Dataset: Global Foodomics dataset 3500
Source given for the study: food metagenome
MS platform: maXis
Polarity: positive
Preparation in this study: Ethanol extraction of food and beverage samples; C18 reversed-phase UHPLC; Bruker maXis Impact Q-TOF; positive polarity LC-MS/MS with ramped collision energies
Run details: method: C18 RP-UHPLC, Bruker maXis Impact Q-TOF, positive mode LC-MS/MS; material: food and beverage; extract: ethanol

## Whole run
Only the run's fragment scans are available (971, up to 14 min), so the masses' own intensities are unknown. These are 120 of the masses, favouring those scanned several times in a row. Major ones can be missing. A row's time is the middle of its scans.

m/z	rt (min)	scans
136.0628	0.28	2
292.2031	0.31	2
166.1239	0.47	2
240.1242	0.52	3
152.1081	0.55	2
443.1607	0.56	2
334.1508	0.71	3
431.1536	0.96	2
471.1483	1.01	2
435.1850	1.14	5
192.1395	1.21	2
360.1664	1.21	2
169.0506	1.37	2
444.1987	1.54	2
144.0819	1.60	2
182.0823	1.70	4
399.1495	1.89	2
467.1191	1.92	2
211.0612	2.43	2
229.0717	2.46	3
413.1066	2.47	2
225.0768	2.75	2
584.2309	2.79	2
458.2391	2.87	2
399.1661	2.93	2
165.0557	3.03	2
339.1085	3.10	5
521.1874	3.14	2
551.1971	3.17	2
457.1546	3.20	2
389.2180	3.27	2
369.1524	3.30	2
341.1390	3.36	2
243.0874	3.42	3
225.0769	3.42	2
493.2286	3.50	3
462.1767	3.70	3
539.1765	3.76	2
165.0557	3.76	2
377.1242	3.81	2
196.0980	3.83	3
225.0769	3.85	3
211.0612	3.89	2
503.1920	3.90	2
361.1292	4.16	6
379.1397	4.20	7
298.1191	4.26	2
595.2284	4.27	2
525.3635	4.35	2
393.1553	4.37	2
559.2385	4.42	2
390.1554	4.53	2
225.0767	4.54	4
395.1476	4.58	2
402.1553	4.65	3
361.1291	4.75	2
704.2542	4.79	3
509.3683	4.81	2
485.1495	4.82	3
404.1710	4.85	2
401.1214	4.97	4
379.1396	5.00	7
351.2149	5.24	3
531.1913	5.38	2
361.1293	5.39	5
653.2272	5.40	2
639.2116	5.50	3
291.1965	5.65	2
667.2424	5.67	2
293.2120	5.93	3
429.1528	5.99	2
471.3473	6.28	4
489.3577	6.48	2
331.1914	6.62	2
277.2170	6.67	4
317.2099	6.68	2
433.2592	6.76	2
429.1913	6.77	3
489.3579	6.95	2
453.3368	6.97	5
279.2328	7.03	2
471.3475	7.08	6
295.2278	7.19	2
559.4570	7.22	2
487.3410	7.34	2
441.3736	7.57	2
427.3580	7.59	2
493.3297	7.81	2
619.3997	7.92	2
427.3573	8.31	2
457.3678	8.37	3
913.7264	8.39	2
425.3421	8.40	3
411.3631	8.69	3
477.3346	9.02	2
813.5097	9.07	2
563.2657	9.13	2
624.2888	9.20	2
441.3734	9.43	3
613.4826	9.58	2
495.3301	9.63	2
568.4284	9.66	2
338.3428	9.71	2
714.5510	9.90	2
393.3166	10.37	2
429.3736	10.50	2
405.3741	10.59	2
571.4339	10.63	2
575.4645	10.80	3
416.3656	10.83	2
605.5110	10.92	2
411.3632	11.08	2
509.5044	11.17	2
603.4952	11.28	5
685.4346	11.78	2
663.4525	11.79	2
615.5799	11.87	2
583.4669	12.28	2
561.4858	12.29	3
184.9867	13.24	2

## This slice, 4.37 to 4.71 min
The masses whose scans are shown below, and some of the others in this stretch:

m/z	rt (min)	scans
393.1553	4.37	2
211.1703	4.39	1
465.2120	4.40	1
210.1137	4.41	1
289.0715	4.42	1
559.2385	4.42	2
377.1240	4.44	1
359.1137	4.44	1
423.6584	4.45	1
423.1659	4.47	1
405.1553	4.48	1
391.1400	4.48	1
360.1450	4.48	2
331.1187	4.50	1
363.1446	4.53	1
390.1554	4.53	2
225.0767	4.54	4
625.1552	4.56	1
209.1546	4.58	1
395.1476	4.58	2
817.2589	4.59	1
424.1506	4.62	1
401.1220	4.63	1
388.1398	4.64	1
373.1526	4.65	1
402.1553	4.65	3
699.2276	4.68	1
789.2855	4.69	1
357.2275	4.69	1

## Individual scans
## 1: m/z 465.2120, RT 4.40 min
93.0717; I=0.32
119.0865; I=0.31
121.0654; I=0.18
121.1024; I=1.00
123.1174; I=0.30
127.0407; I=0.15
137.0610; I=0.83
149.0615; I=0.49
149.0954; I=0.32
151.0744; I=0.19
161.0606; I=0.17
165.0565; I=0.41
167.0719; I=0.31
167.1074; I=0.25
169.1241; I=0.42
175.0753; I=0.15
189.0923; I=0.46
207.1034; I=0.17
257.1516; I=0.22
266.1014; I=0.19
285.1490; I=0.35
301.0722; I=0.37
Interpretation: Tentative composition C24H33O9+. Confidence 0.55.
Peak formulas, by exact mass:
285.1490 = C18H21O3+
207.1034 = C12H15O3+
189.0923 = C12H13O2+
169.1241 = C10H17O2+
167.1074 = C10H15O2+
167.0719 = C9H11O3+
165.0565 = C9H9O3+
161.0606 = C10H9O2+
149.0615 = C9H9O2+
137.0610 = C8H9O2+
127.0407 = C6H7O3+
123.1174 = C9H15+
121.1024 = C9H13+
121.0654 = C8H9O+
119.0865 = C9H11+

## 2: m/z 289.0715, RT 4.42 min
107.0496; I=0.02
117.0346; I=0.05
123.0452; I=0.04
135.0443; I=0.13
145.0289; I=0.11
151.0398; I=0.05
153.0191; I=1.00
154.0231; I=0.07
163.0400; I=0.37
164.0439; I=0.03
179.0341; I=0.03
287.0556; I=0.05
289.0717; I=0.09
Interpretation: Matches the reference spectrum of Eriodictyol. Formula C15H12O6, ion [M+H]+, structure O=C1CC(c2ccc(O)c(O)c2)Oc2cc(O)cc(O)c21. Alternative with the same formula: O=C1c2cc(O)cc(O)c2OCC1c1ccc(O)c(O)c1. Belongs to Flavonoids.
Peak formulas, by exact mass:
289.0717 = C15H13O6+ precursor
179.0341 = C9H7O4+
163.0400 = C9H7O3+
153.0191 = C7H5O4+
145.0289 = C9H5O2+
135.0443 = C8H7O2+
123.0452 = C7H7O2+
117.0346 = C8H5O+
107.0496 = C7H7O+

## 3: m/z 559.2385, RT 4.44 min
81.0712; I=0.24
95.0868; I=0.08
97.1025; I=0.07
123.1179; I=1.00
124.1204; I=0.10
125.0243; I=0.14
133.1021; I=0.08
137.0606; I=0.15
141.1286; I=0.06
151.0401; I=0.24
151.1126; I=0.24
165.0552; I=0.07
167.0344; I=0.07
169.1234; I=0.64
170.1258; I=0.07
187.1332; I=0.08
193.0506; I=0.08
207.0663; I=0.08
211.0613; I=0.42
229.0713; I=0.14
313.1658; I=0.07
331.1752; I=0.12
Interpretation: Likely formula C26H38O13 ([M+H]+, ion C26H39O13+). Confidence 0.95.
Peak formulas, by exact mass:
313.1658 = C16H25O6+
229.0713 = C10H13O6+
211.0613 = C10H11O5+
207.0663 = C11H11O4+
193.0506 = C10H9O4+
187.1332 = C10H19O3+
169.1234 = C10H17O2+
167.0344 = C8H7O4+
165.0552 = C9H9O3+
151.1126 = C10H15O+
151.0401 = C8H7O3+
141.1286 = C9H17O+
137.0606 = C8H9O2+
133.1021 = C10H13+
125.0243 = C6H5O3+
123.1179 = C9H15+
97.1025 = C7H13+
95.0868 = C7H11+
81.0712 = C6H9+

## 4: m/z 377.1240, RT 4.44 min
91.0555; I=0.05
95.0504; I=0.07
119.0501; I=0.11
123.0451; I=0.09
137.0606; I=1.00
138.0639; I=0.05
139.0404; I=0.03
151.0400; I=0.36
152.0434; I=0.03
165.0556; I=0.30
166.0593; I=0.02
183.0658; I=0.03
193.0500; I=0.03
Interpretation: Composition C19H21O8+; not identified further. Confidence 1.00.
Peak formulas, by exact mass:
165.0556 = C9H9O3+
151.0400 = C8H7O3+
137.0606 = C8H9O2+
123.0451 = C7H7O2+
119.0501 = C8H7O+
95.0504 = C6H7O+
91.0555 = C7H7+
Structure candidates for C19H20O8 [M+H]+, most likely first:
CC=C1C(=O)OC=C(C(=O)OC)C1CC(=O)OCCc1ccc(O)c(O)c1 0.27
other 0.73

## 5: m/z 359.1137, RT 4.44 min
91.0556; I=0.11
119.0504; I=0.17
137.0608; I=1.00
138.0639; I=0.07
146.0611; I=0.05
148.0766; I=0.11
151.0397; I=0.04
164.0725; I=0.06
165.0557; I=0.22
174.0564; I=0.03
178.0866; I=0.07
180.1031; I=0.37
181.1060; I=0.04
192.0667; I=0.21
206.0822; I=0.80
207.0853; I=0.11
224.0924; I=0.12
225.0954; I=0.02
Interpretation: Composition C19H19O7+; not identified further. This ion alone may not settle the call.

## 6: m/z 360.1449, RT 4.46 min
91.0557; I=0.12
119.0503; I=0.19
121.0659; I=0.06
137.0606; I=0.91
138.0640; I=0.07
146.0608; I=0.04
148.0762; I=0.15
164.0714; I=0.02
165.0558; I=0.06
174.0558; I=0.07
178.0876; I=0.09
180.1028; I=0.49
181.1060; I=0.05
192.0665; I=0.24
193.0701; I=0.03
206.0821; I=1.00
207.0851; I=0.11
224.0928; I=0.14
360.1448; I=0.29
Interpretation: Likely formula C19H21NO6 ([M+H]+, ion C19H22NO6+). Confidence 0.79. Class: Phenols.
Peak formulas, by exact mass:
360.1448 = C19H22NO6+ precursor
224.0928 = C11H14NO4+
206.0821 = C11H12NO3+
192.0665 = C10H10NO3+
180.1028 = C10H14NO2+
178.0876 = C10H12NO2+
174.0558 = C10H8NO2+
165.0558 = C9H9O3+
148.0762 = C9H10NO+
146.0608 = C9H8NO+
137.0606 = C8H9O2+
121.0659 = C8H9O+
119.0503 = C8H7O+
91.0557 = C7H7+

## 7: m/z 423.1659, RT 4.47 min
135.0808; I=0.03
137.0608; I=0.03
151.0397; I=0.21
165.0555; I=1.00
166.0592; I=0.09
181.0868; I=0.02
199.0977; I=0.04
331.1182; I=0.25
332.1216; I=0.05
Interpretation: Composition C21H27O9+; not identified further. Confidence 0.94. Class: Prenol lipids.
Peak formulas, by exact mass:
331.1182 = C18H19O6+ (C3H8O3 lost)
165.0555 = C9H9O3+
151.0397 = C8H7O3+

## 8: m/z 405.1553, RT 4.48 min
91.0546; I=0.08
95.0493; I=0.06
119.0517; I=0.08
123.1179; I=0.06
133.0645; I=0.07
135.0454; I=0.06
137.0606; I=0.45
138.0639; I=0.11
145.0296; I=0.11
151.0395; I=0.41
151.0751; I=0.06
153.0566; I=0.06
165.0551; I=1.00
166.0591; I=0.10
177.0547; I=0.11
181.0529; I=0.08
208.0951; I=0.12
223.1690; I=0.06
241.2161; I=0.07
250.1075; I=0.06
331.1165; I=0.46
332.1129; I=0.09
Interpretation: Tentative composition C21H25O8+. Confidence 0.85.
Peak formulas, by exact mass:
165.0551 = C9H9O3+
151.0395 = C8H7O3+
145.0296 = C9H5O2+
137.0606 = C8H9O2+
135.0454 = C8H7O2+
123.1179 = C9H15+
95.0493 = C6H7O+
91.0546 = C7H7+

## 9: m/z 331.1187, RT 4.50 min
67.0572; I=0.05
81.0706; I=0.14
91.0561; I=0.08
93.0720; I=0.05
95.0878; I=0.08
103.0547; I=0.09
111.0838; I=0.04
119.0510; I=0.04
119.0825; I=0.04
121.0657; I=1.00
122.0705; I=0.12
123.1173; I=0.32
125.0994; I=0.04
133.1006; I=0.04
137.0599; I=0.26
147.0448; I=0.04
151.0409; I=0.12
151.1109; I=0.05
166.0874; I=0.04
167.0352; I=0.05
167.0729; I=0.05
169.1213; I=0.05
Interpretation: Tentative composition C18H19O6+. Confidence 0.56.
Peak formulas, by exact mass:
167.0352 = C8H7O4+
151.0409 = C8H7O3+
147.0448 = C9H7O2+
137.0599 = C8H9O2+
121.0657 = C8H9O+
103.0547 = C8H7+
81.0706 = C6H9+

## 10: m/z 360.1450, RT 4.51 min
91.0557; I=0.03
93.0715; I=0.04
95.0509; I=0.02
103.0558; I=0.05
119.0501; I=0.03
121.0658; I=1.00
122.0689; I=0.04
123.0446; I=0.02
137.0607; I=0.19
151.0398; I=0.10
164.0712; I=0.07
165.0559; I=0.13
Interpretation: Tentative composition C19H22NO6+. Confidence 0.79.
Peak formulas, by exact mass:
165.0559 = C9H9O3+
164.0712 = C9H10NO2+
151.0398 = C8H7O3+
137.0607 = C8H9O2+
121.0658 = C8H9O+
103.0558 = C8H7+

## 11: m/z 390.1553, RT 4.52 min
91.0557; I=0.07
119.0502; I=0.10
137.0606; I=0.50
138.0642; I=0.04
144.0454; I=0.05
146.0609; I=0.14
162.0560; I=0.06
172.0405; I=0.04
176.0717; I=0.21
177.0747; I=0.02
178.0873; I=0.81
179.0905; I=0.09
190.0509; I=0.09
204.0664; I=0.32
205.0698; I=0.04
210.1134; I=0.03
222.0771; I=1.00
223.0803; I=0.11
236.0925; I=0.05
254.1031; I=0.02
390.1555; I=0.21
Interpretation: Likely formula C20H23NO7 ([M+H]+, ion C20H24NO7+). Confidence 0.71.
Peak formulas, by exact mass:
390.1555 = C20H24NO7+ precursor
236.0925 = C12H14NO4+
222.0771 = C11H12NO4+
204.0664 = C11H10NO3+
190.0509 = C10H8NO3+
178.0873 = C10H12NO2+
176.0717 = C10H10NO2+
172.0405 = C10H6NO2+
162.0560 = C9H8NO2+
146.0609 = C9H8NO+
144.0454 = C9H6NO+
137.0606 = C8H9O2+
119.0502 = C8H7O+
91.0557 = C7H7+

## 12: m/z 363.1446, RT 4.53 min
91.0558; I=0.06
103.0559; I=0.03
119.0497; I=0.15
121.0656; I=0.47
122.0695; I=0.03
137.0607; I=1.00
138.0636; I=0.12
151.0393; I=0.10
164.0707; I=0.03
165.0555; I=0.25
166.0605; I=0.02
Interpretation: Likely formula C19H22O7 ([M+H]+, ion C19H23O7+). Confidence 0.73.
Peak formulas, by exact mass:
165.0555 = C9H9O3+
151.0393 = C8H7O3+
137.0607 = C8H9O2+
121.0656 = C8H9O+
119.0497 = C8H7O+
91.0558 = C7H7+

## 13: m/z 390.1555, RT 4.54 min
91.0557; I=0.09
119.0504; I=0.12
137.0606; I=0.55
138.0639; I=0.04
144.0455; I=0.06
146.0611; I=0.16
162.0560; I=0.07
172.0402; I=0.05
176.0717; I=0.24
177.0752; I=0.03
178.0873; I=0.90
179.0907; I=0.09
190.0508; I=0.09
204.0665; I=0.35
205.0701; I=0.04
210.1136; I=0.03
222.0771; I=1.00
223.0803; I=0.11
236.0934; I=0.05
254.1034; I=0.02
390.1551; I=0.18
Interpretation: Likely formula C20H23NO7 ([M+H]+, ion C20H24NO7+). Confidence 0.71.
Peak formulas, by exact mass:
390.1551 = C20H24NO7+ precursor
236.0934 = C12H14NO4+
222.0771 = C11H12NO4+
204.0665 = C11H10NO3+
190.0508 = C10H8NO3+
178.0873 = C10H12NO2+
176.0717 = C10H10NO2+
172.0402 = C10H6NO2+
162.0560 = C9H8NO2+
146.0611 = C9H8NO+
144.0455 = C9H6NO+
137.0606 = C8H9O2+
119.0504 = C8H7O+
91.0557 = C7H7+

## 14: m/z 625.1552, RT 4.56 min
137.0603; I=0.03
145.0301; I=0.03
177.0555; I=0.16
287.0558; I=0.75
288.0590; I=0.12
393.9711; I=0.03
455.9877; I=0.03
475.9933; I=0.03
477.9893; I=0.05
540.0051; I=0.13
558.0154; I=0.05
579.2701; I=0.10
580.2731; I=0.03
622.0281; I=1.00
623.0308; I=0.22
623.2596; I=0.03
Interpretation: Composition C31H29O14+; not identified further. This scan alone may not settle the call. Much of the strong signal is not assigned to this ion.

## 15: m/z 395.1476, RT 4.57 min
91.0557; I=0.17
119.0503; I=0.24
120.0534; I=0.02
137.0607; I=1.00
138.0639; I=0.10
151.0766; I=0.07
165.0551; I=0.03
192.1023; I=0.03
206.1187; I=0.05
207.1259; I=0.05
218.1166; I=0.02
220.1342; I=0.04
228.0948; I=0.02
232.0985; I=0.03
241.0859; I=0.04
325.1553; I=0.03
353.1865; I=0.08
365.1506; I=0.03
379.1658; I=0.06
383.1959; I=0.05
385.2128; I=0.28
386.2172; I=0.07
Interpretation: Likely formula C21H24O6 ([M+Na]+, ion C21H24NaO6+). Confidence 0.71.
Peak formulas, by exact mass:
241.0859 = C13H14NaO3+
151.0766 = C9H11O2+
137.0607 = C8H9O2+
119.0503 = C8H7O+
91.0557 = C7H7+
Structure candidates for C21H24O6 [M+Na]+, most likely first:
Tetrahydrocurcumin, COc1cc(CCC(=O)CC(=O)CCc2ccc(O)c(OC)c2)ccc1O 0.19
COc1ccc(CCC(=O)CC(=O)CCc2ccc(O)c(OC)c2)cc1O 0.03
other 0.78

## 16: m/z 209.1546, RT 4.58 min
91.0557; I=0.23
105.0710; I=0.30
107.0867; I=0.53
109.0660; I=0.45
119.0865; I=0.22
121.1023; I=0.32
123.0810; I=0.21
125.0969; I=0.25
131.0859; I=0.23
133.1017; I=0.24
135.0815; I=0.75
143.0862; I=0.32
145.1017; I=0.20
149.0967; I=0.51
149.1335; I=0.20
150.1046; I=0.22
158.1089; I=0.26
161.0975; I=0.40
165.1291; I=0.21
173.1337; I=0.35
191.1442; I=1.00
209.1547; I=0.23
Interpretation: Composition C13H21O2+; not identified further. Confidence 1.00.
Peak formulas, by exact mass:
209.1547 = C13H21O2+ precursor
191.1442 = C13H19O+ (H2O lost)
173.1337 = C13H17+ (2 H2O lost)
165.1291 = C11H17O+ (C2H4O lost)
161.0975 = C11H13O+
150.1046 = C10H14O+•
149.1335 = C11H17+ (C2H4O2 lost)
149.0967 = C10H13O+ (C3H8O lost)
145.1017 = C11H13+
143.0862 = C11H11+
135.0815 = C9H11O+ (C4H10O lost)
133.1017 = C10H13+ (C3H8O2 lost)
131.0859 = C10H11+
125.0969 = C8H13O+ (C5H8O lost)
123.0810 = C8H11O+ (C5H10O lost)
121.1023 = C9H13+ (C4H8O2 lost)
119.0865 = C9H11+ (C4H10O2 lost)
109.0660 = C7H9O+
107.0867 = C8H11+
105.0710 = C8H9+
91.0557 = C7H7+

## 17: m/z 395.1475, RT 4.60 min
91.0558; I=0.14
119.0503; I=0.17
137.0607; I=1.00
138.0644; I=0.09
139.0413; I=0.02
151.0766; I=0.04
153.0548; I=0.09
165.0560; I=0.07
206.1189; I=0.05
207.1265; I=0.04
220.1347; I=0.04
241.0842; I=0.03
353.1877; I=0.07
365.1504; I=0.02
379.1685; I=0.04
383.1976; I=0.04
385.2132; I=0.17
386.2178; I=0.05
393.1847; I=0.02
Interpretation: Likely formula C21H24O6 ([M+Na]+, ion C21H24NaO6+). Confidence 0.71.
Peak formulas, by exact mass:
165.0560 = C9H9O3+
153.0548 = C8H9O3+
137.0607 = C8H9O2+
119.0503 = C8H7O+
Structure candidates for C21H24O6 [M+Na]+, most likely first:
Tetrahydrocurcumin, COc1cc(CCC(=O)CC(=O)CCc2ccc(O)c(OC)c2)ccc1O 0.19
COc1ccc(CCC(=O)CC(=O)CCc2ccc(O)c(OC)c2)cc1O 0.03
other 0.78

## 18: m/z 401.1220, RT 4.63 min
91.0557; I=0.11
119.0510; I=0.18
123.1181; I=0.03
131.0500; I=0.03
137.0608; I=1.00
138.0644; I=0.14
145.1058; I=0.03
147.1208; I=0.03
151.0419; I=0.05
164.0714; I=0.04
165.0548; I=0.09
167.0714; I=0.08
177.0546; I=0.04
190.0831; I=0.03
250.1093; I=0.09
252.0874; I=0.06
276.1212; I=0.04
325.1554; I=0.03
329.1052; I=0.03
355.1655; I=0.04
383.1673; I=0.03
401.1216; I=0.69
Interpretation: Tentative composition C19H22NaO8+. Confidence 0.54.
Peak formulas, by exact mass:
401.1216 = C19H22NaO8+ precursor
167.0714 = C9H11O3+
165.0548 = C9H9O3+
137.0608 = C8H9O2+
91.0557 = C7H7+
Structure candidates for C19H22O8 [M+Na]+, most likely first:
Oleuropein aglycone, CC=C1C(O)OC=C(C(=O)OC)C1CC(=O)OCCc1ccc(O)c(O)c1 0.34
2-(3,4-Dihydroxyphenylethyl)-6-epi-elenaiate, COC(=O)C1=COC(C)C(C=O)C1CC(=O)OCCc1ccc(O)c(O)c1 0.06
CC=C(C=O)C(CC(=O)OCCc1ccc(O)c(O)c1)C(C=O)C(=O)OC 0.03
other 0.57

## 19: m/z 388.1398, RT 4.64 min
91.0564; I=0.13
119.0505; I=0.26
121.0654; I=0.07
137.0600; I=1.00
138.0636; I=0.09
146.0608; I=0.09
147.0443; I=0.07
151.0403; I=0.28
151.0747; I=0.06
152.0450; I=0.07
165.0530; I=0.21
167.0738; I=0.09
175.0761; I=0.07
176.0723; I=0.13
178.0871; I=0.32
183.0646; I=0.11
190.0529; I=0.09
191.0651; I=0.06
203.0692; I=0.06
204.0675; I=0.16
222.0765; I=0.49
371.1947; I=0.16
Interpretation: Tentative composition C20H22NO7+. Confidence 0.78.
Peak formulas, by exact mass:
222.0765 = C11H12NO4+
204.0675 = C11H10NO3+
178.0871 = C10H12NO2+
176.0723 = C10H10NO2+
175.0761 = C11H11O2+
151.0403 = C8H7O3+
147.0443 = C9H7O2+
146.0608 = C9H8NO+
137.0600 = C8H9O2+
121.0654 = C8H9O+
119.0505 = C8H7O+

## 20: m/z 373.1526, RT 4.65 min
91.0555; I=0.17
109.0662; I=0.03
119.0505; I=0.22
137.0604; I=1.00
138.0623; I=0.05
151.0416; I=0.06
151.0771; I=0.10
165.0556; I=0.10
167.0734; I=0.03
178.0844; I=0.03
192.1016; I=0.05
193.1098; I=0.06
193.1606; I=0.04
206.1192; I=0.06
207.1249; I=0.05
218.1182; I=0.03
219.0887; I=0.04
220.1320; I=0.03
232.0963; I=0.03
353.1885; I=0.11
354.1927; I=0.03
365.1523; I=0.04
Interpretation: By mass alone: 151.0771 C9H11O2+, 91.0555 C7H7+. Commonly read as 91.0555 (benzyl or tropylium), though other structures fit. No formula scored well. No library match.

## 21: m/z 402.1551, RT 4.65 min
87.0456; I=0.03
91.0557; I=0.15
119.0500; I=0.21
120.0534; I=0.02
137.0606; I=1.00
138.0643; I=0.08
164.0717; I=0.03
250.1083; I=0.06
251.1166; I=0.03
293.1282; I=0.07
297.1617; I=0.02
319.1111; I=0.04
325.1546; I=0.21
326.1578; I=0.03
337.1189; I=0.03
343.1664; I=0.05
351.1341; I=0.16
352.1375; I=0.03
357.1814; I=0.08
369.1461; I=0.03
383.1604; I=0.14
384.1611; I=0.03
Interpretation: Tentative composition C21H24NO7+. Confidence 0.53.
Peak formulas, by exact mass:
351.1341 = C17H21NO7+•
250.1083 = C13H16NO4+
137.0606 = C8H9O2+
119.0500 = C8H7O+
91.0557 = C7H7+

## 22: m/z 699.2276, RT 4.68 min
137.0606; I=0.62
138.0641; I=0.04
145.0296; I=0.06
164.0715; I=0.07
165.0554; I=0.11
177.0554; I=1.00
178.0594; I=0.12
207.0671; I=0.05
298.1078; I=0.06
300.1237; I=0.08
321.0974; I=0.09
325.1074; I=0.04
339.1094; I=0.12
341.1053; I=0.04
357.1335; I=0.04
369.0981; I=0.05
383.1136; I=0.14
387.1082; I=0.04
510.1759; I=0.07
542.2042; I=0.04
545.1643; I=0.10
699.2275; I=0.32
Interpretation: Tentative composition C32H39N6O8S2+. This scan alone may not settle the call. Confidence 0.61.
Peak formulas, by exact mass:
699.2275 = C32H39N6O8S2+ precursor
177.0554 = C10H9O3+
164.0715 = C9H10NO2+
Structure candidates for C32H38N6O8S2 [M+H]+, most likely first:
CC1(C)SC(C(NC(=O)C(N)c2ccccc2)C(=O)NC(C(=O)NC2C(=O)N3C2SC(C)(C)C3C(=O)O)c2ccccc2)NC1C(=O)O 0.41
other 0.59

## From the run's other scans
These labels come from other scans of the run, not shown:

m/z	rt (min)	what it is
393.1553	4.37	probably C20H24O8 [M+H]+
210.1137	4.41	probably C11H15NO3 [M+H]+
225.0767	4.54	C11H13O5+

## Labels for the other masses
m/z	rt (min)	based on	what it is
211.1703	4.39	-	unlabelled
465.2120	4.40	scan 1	tentatively C24H33O9+
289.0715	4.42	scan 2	putatively Eriodictyol or an isomer, C15H12O6 [M+H]+
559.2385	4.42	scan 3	probably C26H38O13 [M+H]+
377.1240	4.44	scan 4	C19H21O8+
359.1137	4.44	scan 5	probably C19H19O7+
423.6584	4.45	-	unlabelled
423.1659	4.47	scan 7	C21H27O9+
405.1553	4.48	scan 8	tentatively C21H25O8+
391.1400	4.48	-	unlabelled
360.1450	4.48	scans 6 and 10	probably C19H21NO6 [M+H]+
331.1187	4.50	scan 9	tentatively C18H19O6+
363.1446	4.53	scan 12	probably C19H22O7 [M+H]+
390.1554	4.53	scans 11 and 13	probably C20H23NO7 [M+H]+
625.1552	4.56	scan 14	probably C31H29O14+ (the spectrum may be mixed)
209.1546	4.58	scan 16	C13H21O2+
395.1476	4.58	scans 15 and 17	probably C21H24O6 [M+Na]+
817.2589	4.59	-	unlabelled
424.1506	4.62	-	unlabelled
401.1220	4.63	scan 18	tentatively C19H22NaO8+
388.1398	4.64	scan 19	tentatively C20H22NO7+
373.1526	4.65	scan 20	unlabelled
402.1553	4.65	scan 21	tentatively C21H24NO7+
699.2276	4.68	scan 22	tentatively C32H39N6O8S2+
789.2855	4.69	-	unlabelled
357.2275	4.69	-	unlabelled